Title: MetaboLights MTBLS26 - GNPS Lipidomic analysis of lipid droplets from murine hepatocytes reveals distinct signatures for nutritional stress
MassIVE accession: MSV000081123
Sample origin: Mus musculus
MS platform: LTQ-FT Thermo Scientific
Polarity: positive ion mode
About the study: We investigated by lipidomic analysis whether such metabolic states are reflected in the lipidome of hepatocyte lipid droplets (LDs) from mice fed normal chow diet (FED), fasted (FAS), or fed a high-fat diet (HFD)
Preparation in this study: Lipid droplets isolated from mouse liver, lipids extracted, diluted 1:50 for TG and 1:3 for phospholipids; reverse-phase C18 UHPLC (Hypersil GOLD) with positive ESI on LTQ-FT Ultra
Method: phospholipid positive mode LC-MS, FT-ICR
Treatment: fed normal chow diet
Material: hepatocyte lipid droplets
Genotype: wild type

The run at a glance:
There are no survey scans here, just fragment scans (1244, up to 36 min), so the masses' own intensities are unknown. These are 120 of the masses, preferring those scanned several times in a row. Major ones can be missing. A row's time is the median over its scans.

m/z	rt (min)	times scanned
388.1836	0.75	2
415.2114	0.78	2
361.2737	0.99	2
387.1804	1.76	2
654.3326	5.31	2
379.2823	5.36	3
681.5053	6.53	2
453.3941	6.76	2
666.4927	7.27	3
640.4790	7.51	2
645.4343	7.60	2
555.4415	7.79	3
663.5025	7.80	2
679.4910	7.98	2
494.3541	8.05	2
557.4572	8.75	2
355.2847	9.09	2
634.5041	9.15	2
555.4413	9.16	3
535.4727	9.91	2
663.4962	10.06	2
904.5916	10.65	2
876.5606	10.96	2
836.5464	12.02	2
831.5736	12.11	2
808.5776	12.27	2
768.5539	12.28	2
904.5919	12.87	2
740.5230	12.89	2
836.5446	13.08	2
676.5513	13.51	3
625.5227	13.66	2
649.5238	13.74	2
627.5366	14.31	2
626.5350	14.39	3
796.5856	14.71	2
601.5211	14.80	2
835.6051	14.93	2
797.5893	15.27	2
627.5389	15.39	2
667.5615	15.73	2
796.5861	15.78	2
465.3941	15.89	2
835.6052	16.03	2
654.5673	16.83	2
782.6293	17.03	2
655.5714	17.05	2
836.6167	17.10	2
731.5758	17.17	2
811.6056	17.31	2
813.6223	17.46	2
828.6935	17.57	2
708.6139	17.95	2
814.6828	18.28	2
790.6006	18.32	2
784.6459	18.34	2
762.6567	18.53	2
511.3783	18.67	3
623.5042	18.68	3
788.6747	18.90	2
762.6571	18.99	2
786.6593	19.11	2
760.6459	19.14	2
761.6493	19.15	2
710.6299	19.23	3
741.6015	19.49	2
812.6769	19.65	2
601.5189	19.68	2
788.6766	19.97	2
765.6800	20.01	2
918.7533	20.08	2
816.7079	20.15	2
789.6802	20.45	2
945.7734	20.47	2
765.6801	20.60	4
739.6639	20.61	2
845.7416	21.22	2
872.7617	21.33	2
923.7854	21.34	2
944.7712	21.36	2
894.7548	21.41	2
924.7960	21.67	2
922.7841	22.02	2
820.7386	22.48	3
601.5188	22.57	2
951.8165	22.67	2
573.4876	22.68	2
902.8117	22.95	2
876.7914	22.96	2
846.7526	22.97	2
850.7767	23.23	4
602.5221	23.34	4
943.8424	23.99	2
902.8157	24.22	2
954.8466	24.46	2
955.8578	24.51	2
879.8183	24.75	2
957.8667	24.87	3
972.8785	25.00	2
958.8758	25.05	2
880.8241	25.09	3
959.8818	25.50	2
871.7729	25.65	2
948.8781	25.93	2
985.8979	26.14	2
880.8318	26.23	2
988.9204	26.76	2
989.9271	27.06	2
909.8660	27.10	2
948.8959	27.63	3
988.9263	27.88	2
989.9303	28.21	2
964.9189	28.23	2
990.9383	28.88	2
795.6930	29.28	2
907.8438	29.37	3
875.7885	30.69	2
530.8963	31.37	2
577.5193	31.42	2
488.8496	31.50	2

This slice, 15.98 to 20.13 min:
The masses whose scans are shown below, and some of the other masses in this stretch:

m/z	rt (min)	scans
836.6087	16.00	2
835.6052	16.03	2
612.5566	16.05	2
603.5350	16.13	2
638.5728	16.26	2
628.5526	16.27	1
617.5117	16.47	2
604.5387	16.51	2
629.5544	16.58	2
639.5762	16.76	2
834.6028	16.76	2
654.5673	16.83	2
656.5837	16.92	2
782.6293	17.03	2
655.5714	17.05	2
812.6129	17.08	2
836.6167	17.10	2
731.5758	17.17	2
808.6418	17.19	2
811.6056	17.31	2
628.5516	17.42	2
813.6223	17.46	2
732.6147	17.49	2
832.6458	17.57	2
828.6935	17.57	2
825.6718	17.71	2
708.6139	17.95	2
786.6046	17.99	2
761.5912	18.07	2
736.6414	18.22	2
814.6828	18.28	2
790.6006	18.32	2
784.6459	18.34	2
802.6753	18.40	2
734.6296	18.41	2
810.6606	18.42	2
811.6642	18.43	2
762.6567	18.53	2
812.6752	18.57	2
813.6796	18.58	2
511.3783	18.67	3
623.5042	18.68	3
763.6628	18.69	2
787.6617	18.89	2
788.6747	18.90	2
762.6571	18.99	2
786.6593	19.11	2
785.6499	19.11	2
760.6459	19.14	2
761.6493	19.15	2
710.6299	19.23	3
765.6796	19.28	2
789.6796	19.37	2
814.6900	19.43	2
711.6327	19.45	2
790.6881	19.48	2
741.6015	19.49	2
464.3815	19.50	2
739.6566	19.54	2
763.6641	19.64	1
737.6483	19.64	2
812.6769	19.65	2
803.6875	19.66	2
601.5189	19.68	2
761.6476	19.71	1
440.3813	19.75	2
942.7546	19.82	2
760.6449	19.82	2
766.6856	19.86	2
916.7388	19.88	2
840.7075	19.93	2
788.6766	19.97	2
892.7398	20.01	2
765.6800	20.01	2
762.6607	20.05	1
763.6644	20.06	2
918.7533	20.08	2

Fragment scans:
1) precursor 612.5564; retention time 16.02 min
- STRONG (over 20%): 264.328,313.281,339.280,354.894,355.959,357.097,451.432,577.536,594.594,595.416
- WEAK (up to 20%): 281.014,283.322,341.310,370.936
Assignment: Tentative composition C37H74NO5+. This scan alone may not settle the call. Much of the strong signal is not assigned to this ion.

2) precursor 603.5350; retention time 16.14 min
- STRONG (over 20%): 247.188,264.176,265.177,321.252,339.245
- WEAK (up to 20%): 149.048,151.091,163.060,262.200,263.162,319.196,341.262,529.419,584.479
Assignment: Tentative composition C39H71O4+. Much of the strong signal is not assigned to this ion.

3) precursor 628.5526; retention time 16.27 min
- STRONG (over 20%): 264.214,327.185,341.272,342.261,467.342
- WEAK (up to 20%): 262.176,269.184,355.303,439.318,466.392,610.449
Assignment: Tentative composition C37H74NO6+.

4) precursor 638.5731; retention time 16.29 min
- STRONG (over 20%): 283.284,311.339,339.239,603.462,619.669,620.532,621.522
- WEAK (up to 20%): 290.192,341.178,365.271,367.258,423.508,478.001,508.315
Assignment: Tentative composition C39H76NO5+. This scan alone may not settle the call.

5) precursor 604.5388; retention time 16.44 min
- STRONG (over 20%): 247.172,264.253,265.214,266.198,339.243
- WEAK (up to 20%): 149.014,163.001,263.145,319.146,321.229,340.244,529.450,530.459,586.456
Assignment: Tentative composition C39H71O4+. What was isolated is the M+1 isotope of that ion.

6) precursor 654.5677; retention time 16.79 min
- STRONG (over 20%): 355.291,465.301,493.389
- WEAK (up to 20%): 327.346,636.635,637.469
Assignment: Tentative composition C39H76NO6+. Much of the strong signal is not assigned to this ion.

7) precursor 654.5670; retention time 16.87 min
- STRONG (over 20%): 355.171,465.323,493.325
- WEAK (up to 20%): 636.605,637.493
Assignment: Tentative composition C39H76NO6+. This scan alone may not settle the call. Much of the strong signal is not assigned to this ion.

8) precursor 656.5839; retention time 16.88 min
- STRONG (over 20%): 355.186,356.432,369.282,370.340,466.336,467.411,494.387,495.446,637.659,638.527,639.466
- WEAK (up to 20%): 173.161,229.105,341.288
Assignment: C39H78NO6+; most likely C39H74O6 as [M+NH4]+. No structure assigned. Much of the strong signal is not assigned to this ion.

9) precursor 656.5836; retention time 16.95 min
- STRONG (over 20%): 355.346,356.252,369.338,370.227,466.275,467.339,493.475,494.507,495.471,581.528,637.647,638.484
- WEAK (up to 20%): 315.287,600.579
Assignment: Tentative composition C39H78NO6+. This scan alone may not settle the call. Much of the strong signal is not assigned to this ion.

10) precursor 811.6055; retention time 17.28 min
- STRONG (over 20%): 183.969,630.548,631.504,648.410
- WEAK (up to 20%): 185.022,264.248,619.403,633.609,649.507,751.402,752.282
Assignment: Tentative composition C46H85NO8P+. What was isolated is the M+1 isotope of that ion.

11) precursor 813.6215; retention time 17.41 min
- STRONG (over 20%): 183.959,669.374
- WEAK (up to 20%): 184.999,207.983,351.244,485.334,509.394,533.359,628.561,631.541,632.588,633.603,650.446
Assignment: Tentative composition C46H87NO8P+. What was isolated is the M+1 isotope of that ion.

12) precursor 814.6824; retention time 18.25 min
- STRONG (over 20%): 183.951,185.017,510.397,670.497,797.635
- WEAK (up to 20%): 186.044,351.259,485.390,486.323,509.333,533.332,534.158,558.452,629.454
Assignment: Tentative composition C51H90NO6+. What was isolated is the M+2 isotope of that ion.

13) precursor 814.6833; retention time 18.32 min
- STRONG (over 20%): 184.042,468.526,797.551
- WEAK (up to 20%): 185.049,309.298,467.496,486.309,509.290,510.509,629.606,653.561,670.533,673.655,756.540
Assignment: Tentative composition C51H90NO6+. What was isolated is the M+2 isotope of that ion.

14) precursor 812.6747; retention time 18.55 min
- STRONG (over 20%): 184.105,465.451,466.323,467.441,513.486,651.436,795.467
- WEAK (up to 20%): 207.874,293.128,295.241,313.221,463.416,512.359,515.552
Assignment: Tentative composition C51H90NO6+. This scan alone may not settle the call. Much of the strong signal is not assigned to this ion.

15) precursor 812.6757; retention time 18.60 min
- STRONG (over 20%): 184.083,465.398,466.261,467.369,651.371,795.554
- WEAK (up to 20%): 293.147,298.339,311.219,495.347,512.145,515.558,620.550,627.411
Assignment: Tentative composition C51H90NO6+. Much of the strong signal is not assigned to this ion.

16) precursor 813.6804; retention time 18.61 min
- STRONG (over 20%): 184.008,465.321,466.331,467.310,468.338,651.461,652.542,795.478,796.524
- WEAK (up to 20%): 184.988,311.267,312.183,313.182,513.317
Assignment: Tentative composition C51H90NO6+. What was isolated is the M+1 isotope of that ion.

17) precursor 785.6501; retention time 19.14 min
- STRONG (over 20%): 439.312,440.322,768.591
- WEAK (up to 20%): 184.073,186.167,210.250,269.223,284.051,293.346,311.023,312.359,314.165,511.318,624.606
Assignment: Tentative composition C45H90N2O6P+.

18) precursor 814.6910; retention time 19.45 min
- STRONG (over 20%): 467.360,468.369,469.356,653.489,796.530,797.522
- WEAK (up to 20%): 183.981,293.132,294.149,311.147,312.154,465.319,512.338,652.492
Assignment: Tentative composition C51H92NO6+. Estimated probability 0.57.
Annotated peaks: m/z 294.149 C19H20NO2+ | m/z 311.147 C16H23O6+ | m/z 465.319 C27H45O6+ | m/z 468.369 C27H50NO5+

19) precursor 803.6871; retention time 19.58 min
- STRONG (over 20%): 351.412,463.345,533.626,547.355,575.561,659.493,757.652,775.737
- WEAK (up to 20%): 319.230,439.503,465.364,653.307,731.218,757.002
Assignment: Tentative composition C49H91N2O6+. This ion alone may not settle the call.

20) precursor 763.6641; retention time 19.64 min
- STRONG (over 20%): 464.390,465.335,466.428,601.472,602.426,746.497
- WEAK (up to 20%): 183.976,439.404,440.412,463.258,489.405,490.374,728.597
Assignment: Tentative composition C47H88NO6+. What was isolated is the M+1 isotope of that ion.

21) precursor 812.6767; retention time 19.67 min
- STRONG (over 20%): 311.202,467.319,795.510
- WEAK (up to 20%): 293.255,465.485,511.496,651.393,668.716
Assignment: Tentative composition C51H90NO6+. This scan alone may not settle the call. Much of the strong signal is not assigned to this ion.

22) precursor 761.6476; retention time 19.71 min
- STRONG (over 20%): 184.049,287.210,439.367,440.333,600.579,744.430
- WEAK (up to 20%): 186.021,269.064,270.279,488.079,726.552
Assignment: A weak lead: SM 38:0;O2, C43H89N2O6P, [M+H]+. This scan alone may not settle the call. Estimated probability 0.62.
Annotated peaks: m/z 270.279 C17H36NO+ | m/z 287.210 C18H27N2O+ | m/z 439.367 C22H52N2O4P+

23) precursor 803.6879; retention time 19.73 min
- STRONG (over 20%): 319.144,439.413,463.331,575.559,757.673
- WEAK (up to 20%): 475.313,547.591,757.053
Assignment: Tentative composition C49H91N2O6+. This ion alone may not settle the call. Estimated probability 0.57.
Annotated peaks: m/z 439.413 C28H55O3+ | m/z 547.591 C37H75N2+

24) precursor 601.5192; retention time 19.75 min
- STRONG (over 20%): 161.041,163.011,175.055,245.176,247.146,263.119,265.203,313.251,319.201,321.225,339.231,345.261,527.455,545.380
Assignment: Tentative composition C39H69O4+. Much of the strong signal is not assigned to this ion.

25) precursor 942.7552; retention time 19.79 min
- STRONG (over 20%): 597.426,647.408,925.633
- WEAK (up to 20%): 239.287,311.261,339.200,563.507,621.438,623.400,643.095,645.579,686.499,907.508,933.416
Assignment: Tentative composition C61H100NO6+.
Annotated peaks: m/z 563.507 C36H67O4+ | m/z 597.426 C41H57O3+ | m/z 645.579 C42H77O4+

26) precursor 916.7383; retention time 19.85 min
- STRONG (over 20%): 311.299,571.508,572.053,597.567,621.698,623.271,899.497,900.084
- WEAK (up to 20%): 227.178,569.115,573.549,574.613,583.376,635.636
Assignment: Tentative composition C59H98NO6+.

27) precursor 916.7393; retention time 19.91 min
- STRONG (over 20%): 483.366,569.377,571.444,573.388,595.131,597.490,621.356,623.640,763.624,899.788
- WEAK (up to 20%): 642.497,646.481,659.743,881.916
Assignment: Tentative composition C59H98NO6+. Much of the strong signal is not assigned to this ion.

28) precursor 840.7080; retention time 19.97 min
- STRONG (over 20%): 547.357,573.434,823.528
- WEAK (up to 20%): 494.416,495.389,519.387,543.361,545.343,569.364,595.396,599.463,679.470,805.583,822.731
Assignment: Tentative composition C53H94NO6+. Much of the strong signal is not assigned to this ion.

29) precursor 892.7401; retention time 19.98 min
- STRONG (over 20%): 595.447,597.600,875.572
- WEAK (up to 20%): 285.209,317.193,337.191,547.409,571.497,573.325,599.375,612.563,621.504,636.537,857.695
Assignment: Tentative composition C57H98NO6+. Much of the strong signal is not assigned to this ion.

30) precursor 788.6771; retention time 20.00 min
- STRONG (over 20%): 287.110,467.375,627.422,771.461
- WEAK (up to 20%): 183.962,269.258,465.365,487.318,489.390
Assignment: Tentative composition C49H90NO6+. This scan alone may not settle the call. Much of the strong signal is not assigned to this ion.

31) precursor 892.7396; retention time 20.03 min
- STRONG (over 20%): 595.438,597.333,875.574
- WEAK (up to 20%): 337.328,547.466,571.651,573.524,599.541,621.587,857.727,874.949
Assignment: Tentative composition C57H98NO6+. Much of the strong signal is not assigned to this ion.

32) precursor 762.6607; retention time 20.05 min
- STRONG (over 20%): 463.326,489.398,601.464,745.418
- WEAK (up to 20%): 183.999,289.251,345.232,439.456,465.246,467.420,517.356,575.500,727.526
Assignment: Tentative composition C47H88NO6+. Much of the strong signal is not assigned to this ion.

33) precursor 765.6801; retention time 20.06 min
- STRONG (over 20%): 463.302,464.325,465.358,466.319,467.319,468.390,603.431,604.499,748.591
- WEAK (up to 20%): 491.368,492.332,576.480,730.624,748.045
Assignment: Tentative composition C47H90NO6+. What was isolated is the M+1 isotope of that ion.

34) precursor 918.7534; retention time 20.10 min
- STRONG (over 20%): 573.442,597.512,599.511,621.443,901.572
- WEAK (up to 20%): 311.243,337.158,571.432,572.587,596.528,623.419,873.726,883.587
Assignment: Tentative composition C59H100NO6+. Estimated probability 0.78. Likely class: Glycerolipids.
Annotated peaks: m/z 337.158 C25H21O+ | m/z 571.432 C36H59O5+ | m/z 596.528 C36H70NO5+ | m/z 597.512 C36H69O6+ | m/z 873.726 C58H97O5+ (CH3NO lost)

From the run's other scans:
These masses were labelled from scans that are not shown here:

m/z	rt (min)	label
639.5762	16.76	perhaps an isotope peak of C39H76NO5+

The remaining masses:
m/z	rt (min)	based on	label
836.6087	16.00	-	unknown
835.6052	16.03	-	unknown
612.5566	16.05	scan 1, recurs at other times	tentatively C37H74NO5+ (the spectrum may be mixed) (perhaps background, or a peak's tail)
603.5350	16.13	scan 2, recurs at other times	tentatively C39H71O4+ (the spectrum may be mixed) (perhaps background, or a peak's tail)
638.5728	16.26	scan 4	tentatively C39H76NO5+
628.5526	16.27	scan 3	tentatively C37H74NO6+
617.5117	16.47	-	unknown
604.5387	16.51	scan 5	perhaps an isotope peak of C39H71O4+
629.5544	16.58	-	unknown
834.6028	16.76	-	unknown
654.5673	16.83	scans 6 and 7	tentatively C39H76NO6+ (the spectrum may be mixed)
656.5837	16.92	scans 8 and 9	probably C39H74O6 [M+NH4]+ (the spectrum may be mixed)
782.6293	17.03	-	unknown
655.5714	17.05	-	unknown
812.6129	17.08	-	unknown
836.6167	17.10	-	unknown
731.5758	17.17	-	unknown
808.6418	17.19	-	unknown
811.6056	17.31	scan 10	perhaps an isotope peak of C46H85NO8P+
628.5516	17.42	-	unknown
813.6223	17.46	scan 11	perhaps an isotope peak of C46H87NO8P+
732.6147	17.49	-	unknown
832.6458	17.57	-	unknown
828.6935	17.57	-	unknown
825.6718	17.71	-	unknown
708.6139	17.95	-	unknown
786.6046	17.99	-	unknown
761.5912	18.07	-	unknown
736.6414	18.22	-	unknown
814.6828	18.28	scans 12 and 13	perhaps an isotope peak of C51H90NO6+
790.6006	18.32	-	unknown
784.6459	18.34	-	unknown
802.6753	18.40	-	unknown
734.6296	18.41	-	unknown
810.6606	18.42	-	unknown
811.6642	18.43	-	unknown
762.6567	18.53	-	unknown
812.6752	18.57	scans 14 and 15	tentatively C51H90NO6+ (the spectrum may be mixed)
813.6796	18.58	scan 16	perhaps an isotope peak of C51H90NO6+
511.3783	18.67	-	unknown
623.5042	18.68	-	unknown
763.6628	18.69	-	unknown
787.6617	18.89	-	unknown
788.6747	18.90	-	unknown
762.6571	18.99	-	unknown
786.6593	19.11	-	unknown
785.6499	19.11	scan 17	tentatively C45H90N2O6P+
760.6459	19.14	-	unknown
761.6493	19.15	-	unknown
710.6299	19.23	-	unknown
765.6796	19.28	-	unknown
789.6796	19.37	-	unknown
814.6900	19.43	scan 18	tentatively C51H92NO6+
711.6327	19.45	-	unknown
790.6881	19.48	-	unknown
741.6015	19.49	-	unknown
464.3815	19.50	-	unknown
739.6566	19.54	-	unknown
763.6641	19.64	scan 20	perhaps an isotope peak of C47H88NO6+
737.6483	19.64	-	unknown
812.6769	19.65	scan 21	tentatively C51H90NO6+ (the spectrum may be mixed)
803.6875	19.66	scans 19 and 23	tentatively C49H91N2O6+
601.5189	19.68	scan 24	tentatively C39H69O4+ (the spectrum may be mixed)
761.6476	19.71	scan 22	tentatively SM 38:0;O2, C43H89N2O6P [M+H]+
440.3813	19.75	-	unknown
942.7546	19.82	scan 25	tentatively C61H100NO6+
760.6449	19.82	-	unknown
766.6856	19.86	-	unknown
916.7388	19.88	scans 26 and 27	tentatively C59H98NO6+
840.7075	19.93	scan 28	tentatively C53H94NO6+ (the spectrum may be mixed)
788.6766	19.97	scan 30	tentatively C49H90NO6+ (the spectrum may be mixed)
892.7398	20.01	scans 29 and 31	tentatively C57H98NO6+ (the spectrum may be mixed)
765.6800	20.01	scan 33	perhaps an isotope peak of C47H90NO6+
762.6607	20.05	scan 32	tentatively C47H88NO6+ (the spectrum may be mixed)
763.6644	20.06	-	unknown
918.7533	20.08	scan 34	tentatively C59H100NO6+